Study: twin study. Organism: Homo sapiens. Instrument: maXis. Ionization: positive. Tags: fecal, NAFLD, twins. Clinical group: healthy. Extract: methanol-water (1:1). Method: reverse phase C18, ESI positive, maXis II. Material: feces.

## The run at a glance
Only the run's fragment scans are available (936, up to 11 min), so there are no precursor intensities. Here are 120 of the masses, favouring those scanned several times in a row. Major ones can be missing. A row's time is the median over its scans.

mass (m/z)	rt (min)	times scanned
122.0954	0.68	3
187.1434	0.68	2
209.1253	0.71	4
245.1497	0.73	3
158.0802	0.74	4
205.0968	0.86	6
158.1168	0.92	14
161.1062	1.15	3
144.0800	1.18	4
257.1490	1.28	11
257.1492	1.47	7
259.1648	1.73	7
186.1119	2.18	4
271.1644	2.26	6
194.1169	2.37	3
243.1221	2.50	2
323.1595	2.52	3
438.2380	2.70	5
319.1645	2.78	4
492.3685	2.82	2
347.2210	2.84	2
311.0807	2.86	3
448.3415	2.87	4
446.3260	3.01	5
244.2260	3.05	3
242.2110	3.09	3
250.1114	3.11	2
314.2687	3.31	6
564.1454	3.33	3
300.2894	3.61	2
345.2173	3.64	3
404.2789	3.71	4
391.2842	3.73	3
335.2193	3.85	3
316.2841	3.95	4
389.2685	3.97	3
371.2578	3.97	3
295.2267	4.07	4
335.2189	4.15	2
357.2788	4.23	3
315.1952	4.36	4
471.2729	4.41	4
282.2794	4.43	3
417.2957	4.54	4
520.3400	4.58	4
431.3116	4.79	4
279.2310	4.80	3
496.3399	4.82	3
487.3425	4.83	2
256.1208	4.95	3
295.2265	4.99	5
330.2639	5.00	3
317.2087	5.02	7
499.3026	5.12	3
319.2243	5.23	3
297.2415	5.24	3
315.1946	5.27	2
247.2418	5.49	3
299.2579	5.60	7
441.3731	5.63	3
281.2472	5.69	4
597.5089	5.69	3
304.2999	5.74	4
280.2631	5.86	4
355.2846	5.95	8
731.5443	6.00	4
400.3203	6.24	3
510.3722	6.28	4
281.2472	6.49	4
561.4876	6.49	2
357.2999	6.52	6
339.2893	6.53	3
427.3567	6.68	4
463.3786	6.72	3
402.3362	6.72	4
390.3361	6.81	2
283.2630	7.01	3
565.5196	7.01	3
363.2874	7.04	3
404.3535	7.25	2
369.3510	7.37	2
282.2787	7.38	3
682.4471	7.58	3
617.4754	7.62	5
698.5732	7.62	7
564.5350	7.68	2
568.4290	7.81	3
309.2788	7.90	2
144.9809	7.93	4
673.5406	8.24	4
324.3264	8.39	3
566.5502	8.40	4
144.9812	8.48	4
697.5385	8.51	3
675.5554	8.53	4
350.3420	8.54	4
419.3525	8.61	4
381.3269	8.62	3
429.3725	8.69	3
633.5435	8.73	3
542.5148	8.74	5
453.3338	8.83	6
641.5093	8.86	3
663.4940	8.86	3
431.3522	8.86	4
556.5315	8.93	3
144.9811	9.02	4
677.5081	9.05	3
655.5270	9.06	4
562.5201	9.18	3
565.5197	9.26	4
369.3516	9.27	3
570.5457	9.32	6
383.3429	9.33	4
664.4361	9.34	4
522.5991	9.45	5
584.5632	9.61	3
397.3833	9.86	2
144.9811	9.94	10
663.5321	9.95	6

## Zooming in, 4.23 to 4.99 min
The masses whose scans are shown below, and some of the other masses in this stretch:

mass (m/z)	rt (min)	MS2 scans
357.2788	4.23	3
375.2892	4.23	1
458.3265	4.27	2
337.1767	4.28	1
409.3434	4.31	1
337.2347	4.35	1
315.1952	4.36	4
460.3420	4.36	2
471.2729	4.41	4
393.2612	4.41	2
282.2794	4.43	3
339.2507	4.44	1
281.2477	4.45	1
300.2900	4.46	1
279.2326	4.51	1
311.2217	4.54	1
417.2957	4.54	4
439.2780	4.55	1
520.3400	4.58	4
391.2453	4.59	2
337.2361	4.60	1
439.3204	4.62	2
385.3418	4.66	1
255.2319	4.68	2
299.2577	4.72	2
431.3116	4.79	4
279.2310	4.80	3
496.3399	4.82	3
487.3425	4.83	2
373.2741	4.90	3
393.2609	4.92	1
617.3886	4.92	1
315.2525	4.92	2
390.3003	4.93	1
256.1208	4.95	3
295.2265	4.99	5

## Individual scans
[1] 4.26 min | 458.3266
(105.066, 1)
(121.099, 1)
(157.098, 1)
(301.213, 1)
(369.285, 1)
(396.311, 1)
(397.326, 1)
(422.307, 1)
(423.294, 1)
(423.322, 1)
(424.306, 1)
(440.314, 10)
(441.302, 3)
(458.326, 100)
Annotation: Composition C28H44NO4+; not identified further. (p = 0.94).
Peak formulas, by exact mass:
458.326 precursor
440.314 C28H42NO3+
301.213 C20H29O2+

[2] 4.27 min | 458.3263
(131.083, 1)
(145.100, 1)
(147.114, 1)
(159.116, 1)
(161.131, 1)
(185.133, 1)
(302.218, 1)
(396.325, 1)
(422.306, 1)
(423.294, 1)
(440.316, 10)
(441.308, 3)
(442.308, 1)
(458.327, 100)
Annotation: Composition C28H44NO4+; not identified further. (p = 0.99).
Peak formulas, by exact mass:
458.327 precursor
440.316 C28H42NO3+
396.325 C27H42NO+
159.116 C12H15+
145.100 C11H13+

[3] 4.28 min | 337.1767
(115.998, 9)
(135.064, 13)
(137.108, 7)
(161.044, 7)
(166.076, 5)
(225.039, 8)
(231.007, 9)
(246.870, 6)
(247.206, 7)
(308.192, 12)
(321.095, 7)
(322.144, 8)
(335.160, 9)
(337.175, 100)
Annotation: Composition C20H26NaO3+; not identified further. This ion alone may not settle the call.

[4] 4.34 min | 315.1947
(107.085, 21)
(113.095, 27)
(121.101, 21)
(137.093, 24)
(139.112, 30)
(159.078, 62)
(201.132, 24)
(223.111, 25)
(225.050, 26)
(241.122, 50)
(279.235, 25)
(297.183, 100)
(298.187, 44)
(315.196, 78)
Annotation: C20H27O3+; most likely C20H26O3 as [M+H]+. No structure assigned. Some main peaks are unassigned, so the spectrum may be mixed.

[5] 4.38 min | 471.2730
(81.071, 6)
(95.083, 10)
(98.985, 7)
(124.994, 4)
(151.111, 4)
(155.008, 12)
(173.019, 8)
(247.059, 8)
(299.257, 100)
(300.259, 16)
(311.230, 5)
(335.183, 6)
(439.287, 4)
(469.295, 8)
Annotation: A weak lead: LPG 15:0, C21H43O9P, [M+H]+. This scan alone may not settle the call. (p = 0.64).
Peak formulas, by exact mass:
335.183 C19H27O5+
299.257 C18H35O3+
151.111 C10H15O+

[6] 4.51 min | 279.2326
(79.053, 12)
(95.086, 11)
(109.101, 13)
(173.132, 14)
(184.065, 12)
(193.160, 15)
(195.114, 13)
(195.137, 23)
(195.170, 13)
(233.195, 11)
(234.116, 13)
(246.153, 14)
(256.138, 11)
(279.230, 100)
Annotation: Ion formula probably C18H31O2+. Some main peaks are unassigned, so the spectrum may be mixed.

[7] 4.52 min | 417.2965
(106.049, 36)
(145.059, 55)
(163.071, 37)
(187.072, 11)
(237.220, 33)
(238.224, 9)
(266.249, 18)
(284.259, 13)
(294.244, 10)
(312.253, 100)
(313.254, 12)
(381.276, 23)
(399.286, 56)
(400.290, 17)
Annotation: Ion formula probably C21H41N2O6+. This scan alone may not settle the call. (p = 0.75).
Peak formulas, by exact mass:
312.253 C18H34NO3+
237.220 C16H29O+
163.071 C5H11N2O4+
145.059 C5H9N2O3+
106.049 C3H8NO3+

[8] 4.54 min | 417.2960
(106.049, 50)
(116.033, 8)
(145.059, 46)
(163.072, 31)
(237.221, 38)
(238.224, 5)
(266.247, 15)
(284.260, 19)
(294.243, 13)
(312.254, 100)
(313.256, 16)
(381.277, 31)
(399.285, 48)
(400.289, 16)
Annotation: Ion formula probably C21H41N2O6+. This scan alone may not settle the call.

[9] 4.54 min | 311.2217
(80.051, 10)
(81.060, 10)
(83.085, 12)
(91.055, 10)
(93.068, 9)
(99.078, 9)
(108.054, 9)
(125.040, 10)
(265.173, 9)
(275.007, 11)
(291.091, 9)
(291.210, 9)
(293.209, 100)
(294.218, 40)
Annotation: C18H31O4+; most likely C18H30O4 as [M+H]+. No structure assigned. (p = 0.94).
Peak formulas, by exact mass:
294.218 C18H30O3+•
293.209 C18H29O3+
83.085 C6H11+

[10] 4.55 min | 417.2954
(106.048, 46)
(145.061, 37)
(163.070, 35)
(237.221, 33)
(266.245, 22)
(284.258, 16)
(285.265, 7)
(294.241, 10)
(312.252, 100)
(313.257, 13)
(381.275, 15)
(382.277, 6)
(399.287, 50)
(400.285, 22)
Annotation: C21H41N2O6+; most likely C21H40N2O6 as [M+H]+. No structure assigned. (p = 0.98). Likely class: Carboxylic acids and derivatives.
Peak formulas, by exact mass:
312.252 C18H34NO3+
294.241 C18H32NO2+
284.258 C17H34NO2+
237.221 C16H29O+
163.070 C5H11N2O4+
145.061 C5H9N2O3+
Structure candidates for C21H40N2O6 [M+H]+, most likely first:
0.20 CCCCCCCCCCCCCC(O)CC(=O)NCC(=O)NC(CO)C(=O)O (in silico)
0.04 CC(C)CCCCCCCCCCC(O)CC(=O)NCC(=O)NC(CO)C(=O)O (in silico)
0.76 other

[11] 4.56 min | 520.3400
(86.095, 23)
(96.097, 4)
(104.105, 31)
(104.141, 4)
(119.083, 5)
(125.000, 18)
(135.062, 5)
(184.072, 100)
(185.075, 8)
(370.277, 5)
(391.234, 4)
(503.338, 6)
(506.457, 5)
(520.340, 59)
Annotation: Fragments are those of a lysophosphatidylcholine. Mass fits LPC 18:2, C26H50NO7P, as [M+H]+.
Peak formulas, by exact mass:
520.340 precursor
184.072 C5H15NO4P+
125.000 C2H6O4P+

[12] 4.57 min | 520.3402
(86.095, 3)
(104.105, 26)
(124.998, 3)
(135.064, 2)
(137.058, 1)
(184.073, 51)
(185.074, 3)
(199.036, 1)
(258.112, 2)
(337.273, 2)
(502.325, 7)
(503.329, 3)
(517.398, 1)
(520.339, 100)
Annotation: lysophosphatidylcholine; LPC 18:2; C26H50NO7P; [M+H]+. Double-bond position and branching are not determined.
Peak formulas, by exact mass:
520.339 precursor
502.325 C26H49NO6P+
184.073 C5H15NO4P+
124.998 C2H6O4P+
86.095 C5H12N+

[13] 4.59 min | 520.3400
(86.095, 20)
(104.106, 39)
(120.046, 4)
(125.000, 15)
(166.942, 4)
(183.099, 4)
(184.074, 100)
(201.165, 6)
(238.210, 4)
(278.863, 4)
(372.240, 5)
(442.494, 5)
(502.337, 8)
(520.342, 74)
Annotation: By mass alone: 104.106 C5H14NO+. No confident formula. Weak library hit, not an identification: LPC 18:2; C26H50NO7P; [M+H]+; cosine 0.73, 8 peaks.

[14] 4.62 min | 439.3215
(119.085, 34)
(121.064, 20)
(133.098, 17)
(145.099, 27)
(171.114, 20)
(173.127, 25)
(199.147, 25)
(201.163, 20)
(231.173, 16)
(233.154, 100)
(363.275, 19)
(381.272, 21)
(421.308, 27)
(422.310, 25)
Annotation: Mass differences fit H2O to 421.308. By mass alone: 119.085 C9H11+. No confident formula. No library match.

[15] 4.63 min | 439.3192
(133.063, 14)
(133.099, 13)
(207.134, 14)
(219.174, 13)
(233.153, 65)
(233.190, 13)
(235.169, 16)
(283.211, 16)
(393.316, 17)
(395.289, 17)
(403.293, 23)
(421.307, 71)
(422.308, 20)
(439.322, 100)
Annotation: Mass differences fit H2O to 421.307. No confident formula. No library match.

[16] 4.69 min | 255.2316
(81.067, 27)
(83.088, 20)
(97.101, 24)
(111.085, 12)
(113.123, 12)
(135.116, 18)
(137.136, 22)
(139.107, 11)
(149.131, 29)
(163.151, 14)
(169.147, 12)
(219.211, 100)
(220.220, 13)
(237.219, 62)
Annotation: Composition C16H31O2+; not identified further.

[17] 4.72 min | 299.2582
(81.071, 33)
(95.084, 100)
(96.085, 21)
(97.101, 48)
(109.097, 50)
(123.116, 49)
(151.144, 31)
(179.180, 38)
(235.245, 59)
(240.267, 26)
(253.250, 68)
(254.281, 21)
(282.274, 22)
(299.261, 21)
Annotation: Ion formula probably C18H35O3+. This scan alone may not settle the call. Some main peaks are unassigned, so the spectrum may be mixed.

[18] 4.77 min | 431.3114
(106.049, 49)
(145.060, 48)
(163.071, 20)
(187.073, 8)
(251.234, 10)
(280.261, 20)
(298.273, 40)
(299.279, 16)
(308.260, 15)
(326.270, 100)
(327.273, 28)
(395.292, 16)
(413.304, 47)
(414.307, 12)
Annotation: Ion formula probably C22H43N2O6+. This scan alone may not settle the call.

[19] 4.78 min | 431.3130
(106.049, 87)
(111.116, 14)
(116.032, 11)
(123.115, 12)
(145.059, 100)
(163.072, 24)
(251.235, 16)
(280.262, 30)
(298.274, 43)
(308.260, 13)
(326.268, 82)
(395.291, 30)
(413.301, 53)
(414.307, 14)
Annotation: Ion formula probably C27H43O4+. This scan alone may not settle the call. Some main peaks are unassigned, so the spectrum may be mixed.

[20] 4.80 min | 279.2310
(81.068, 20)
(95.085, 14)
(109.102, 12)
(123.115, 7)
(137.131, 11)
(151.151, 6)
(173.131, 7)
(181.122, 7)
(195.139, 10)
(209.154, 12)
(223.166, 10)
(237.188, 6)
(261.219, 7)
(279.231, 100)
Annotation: Composition C18H31O2+; not identified further. This scan alone may not settle the call.

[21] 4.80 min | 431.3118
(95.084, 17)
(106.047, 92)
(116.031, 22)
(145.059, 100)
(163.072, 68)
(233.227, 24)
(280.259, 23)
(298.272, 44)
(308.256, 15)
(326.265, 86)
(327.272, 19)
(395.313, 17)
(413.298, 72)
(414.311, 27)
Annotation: Ion formula probably C22H43N2O6+. This scan alone may not settle the call.

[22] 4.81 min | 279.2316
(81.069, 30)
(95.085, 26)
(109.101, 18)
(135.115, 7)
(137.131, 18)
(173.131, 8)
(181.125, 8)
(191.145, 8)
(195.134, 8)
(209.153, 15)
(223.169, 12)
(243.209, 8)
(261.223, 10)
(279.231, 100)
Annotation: Composition C18H31O2+; not identified further. (p = 1.00). Likely class: Fatty Acyls.
Peak formulas, by exact mass:
279.231 precursor
243.209 C18H27+
223.169 C14H23O2+
209.153 C13H21O2+
137.131 C10H17+
109.101 C8H13+
95.085 C7H11+
81.069 C6H9+

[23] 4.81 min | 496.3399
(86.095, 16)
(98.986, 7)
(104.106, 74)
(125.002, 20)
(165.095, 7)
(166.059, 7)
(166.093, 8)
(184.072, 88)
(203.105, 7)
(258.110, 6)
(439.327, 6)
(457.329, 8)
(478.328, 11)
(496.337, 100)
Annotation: Level 3: LPC 16:0 | C24H50NO7P | [M+H]+. The spectrum gives chain length, not branching or attachment site.
Peak formulas, by exact mass:
496.337 precursor
478.328 C24H49NO6P+
457.329 C22H50O7P+
258.110 C8H21NO6P+
203.105 C13H15O2+
184.072 C5H15NO4P+
104.106 C5H14NO+

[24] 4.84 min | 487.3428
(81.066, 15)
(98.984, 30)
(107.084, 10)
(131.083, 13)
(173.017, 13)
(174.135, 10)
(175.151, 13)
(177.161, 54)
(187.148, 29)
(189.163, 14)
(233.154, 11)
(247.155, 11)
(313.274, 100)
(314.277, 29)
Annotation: Ion formula probably C30H47O5+.

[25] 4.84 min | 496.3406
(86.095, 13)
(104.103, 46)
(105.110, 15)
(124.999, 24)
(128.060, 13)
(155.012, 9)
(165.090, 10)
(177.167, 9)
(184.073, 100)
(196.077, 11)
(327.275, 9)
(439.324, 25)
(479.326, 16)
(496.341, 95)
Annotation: No confident formula. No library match.

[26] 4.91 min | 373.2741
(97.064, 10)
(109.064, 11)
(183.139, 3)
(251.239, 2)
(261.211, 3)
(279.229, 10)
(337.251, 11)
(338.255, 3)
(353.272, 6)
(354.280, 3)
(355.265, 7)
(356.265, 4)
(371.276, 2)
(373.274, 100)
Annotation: Composition C24H37O3+; not identified further.

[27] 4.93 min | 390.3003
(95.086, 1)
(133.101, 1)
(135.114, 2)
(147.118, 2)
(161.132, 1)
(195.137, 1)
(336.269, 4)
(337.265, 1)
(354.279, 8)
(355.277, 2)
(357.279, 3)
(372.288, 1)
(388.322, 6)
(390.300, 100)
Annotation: Composition C24H40NO3+; not identified further. (p = 0.96). Likely class: Steroids and steroid derivatives.
Peak formulas, by exact mass:
390.300 precursor
372.288 C24H38NO2+
354.279 C24H36NO+
336.269 C24H34N+
195.137 C12H19O2+
161.132 C12H17+
133.101 C10H13+
95.086 C7H11+
Structure candidates for C24H39NO3 [M+H]+, most likely first:
0.08 CC(CCC(=O)O)C1CCC2C3CCC4N(C)C(=O)CCC4(C)C3CCC12C
0.07 CC1CC2NC(=O)CCC2(C)C2CCC3(C)C(C(C)CCC(=O)O)CCC3C12
0.05 CN1C(=O)CCC2(C)C3CCC4(C)C(CCCCC(=O)O)CCC4C3CCC12
0.04 CC(CCC(=O)O)C1CCC2C3CCC4CCCC(N)C4(C)C3CC(=O)C12C
0.76 other

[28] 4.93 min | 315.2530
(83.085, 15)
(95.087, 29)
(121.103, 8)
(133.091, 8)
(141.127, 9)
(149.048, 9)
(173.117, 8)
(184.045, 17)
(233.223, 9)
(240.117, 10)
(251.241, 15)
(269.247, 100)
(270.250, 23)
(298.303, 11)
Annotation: C18H35O4+; most likely C18H34O4 as [M+H]+. No structure assigned. (p = 0.86).
Peak formulas, by exact mass:
269.247 C17H33O2+
173.117 C9H17O3+
141.127 C9H17O+
83.085 C6H11+
Structure candidates for C18H34O4 [M+H]+, most likely first:
0.22 Octadecanedioic acid, O=C(O)CCCCCCCCCCCCCCCCC(=O)O
0.78 other

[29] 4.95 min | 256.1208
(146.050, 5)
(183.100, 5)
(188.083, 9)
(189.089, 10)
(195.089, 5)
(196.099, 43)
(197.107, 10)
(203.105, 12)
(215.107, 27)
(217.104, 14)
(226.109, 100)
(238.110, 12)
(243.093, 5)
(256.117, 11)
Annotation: Mass differences fit H2O to 238.110, CH2O to 226.109, C2H4O2 to 196.099. Ranked ion formulas (unconfirmed): C12H19ClN3O+, score 0.37; C11H19N3O2P+, score 0.12; C9H22NO5S+, score 0.09. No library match.

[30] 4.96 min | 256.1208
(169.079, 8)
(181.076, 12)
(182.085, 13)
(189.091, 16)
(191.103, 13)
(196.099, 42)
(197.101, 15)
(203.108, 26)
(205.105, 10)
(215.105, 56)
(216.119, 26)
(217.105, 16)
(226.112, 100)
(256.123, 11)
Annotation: Mass differences fit C2H4O2 to 196.099. No confident formula. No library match.

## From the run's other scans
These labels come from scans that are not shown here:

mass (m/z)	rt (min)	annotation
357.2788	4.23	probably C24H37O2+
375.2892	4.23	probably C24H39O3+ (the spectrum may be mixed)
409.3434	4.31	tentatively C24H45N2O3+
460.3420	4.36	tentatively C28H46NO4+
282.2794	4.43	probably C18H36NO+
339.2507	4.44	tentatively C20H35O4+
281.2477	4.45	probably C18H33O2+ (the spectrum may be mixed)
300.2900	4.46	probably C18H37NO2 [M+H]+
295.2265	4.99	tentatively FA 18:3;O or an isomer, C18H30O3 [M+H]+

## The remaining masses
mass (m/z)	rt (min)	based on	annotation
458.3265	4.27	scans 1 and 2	C28H44NO4+
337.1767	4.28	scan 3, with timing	probably [M+Na]+ of the molecule that gives 315.1952 (C20H26O3)
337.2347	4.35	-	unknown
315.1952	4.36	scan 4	probably C20H26O3 [M+H]+ (the spectrum may be mixed)
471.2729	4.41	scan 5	tentatively LPG 15:0, C21H43O9P [M+H]+
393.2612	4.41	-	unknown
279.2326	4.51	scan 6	tentatively C18H31O2+ (the spectrum may be mixed)
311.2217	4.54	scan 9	probably C18H30O4 [M+H]+
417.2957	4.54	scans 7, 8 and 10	probably C21H40N2O6 [M+H]+
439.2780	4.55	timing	probably [M+Na]+ of the molecule that gives 417.2957 (C21H40N2O6)
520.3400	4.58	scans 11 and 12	LPC 18:2, C26H50NO7P [M+H]+
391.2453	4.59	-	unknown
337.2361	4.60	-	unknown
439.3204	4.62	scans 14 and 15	unknown
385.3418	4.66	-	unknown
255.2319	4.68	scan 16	probably C16H31O2+
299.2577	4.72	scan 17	tentatively C18H35O3+ (the spectrum may be mixed)
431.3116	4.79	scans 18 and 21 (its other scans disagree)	tentatively C22H43N2O6+
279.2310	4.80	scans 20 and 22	probably C18H31O2+
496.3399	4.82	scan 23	LPC 16:0, C24H50NO7P [M+H]+
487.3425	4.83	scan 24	tentatively C30H47O5+
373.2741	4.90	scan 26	probably C24H37O3+
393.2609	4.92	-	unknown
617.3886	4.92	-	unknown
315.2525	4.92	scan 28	probably C18H34O4 [M+H]+
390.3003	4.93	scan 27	C24H40NO3+
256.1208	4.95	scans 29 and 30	unknown

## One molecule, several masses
- At 4.36 min, 2 masses probably come from one molecule, C20H26O3: 315.1952 [M+H]+ and 337.1767 [M+Na]+.
- At 4.54 min, 2 masses probably come from one molecule, C21H40N2O6: 417.2957 [M+H]+ and 439.2780 [M+Na]+.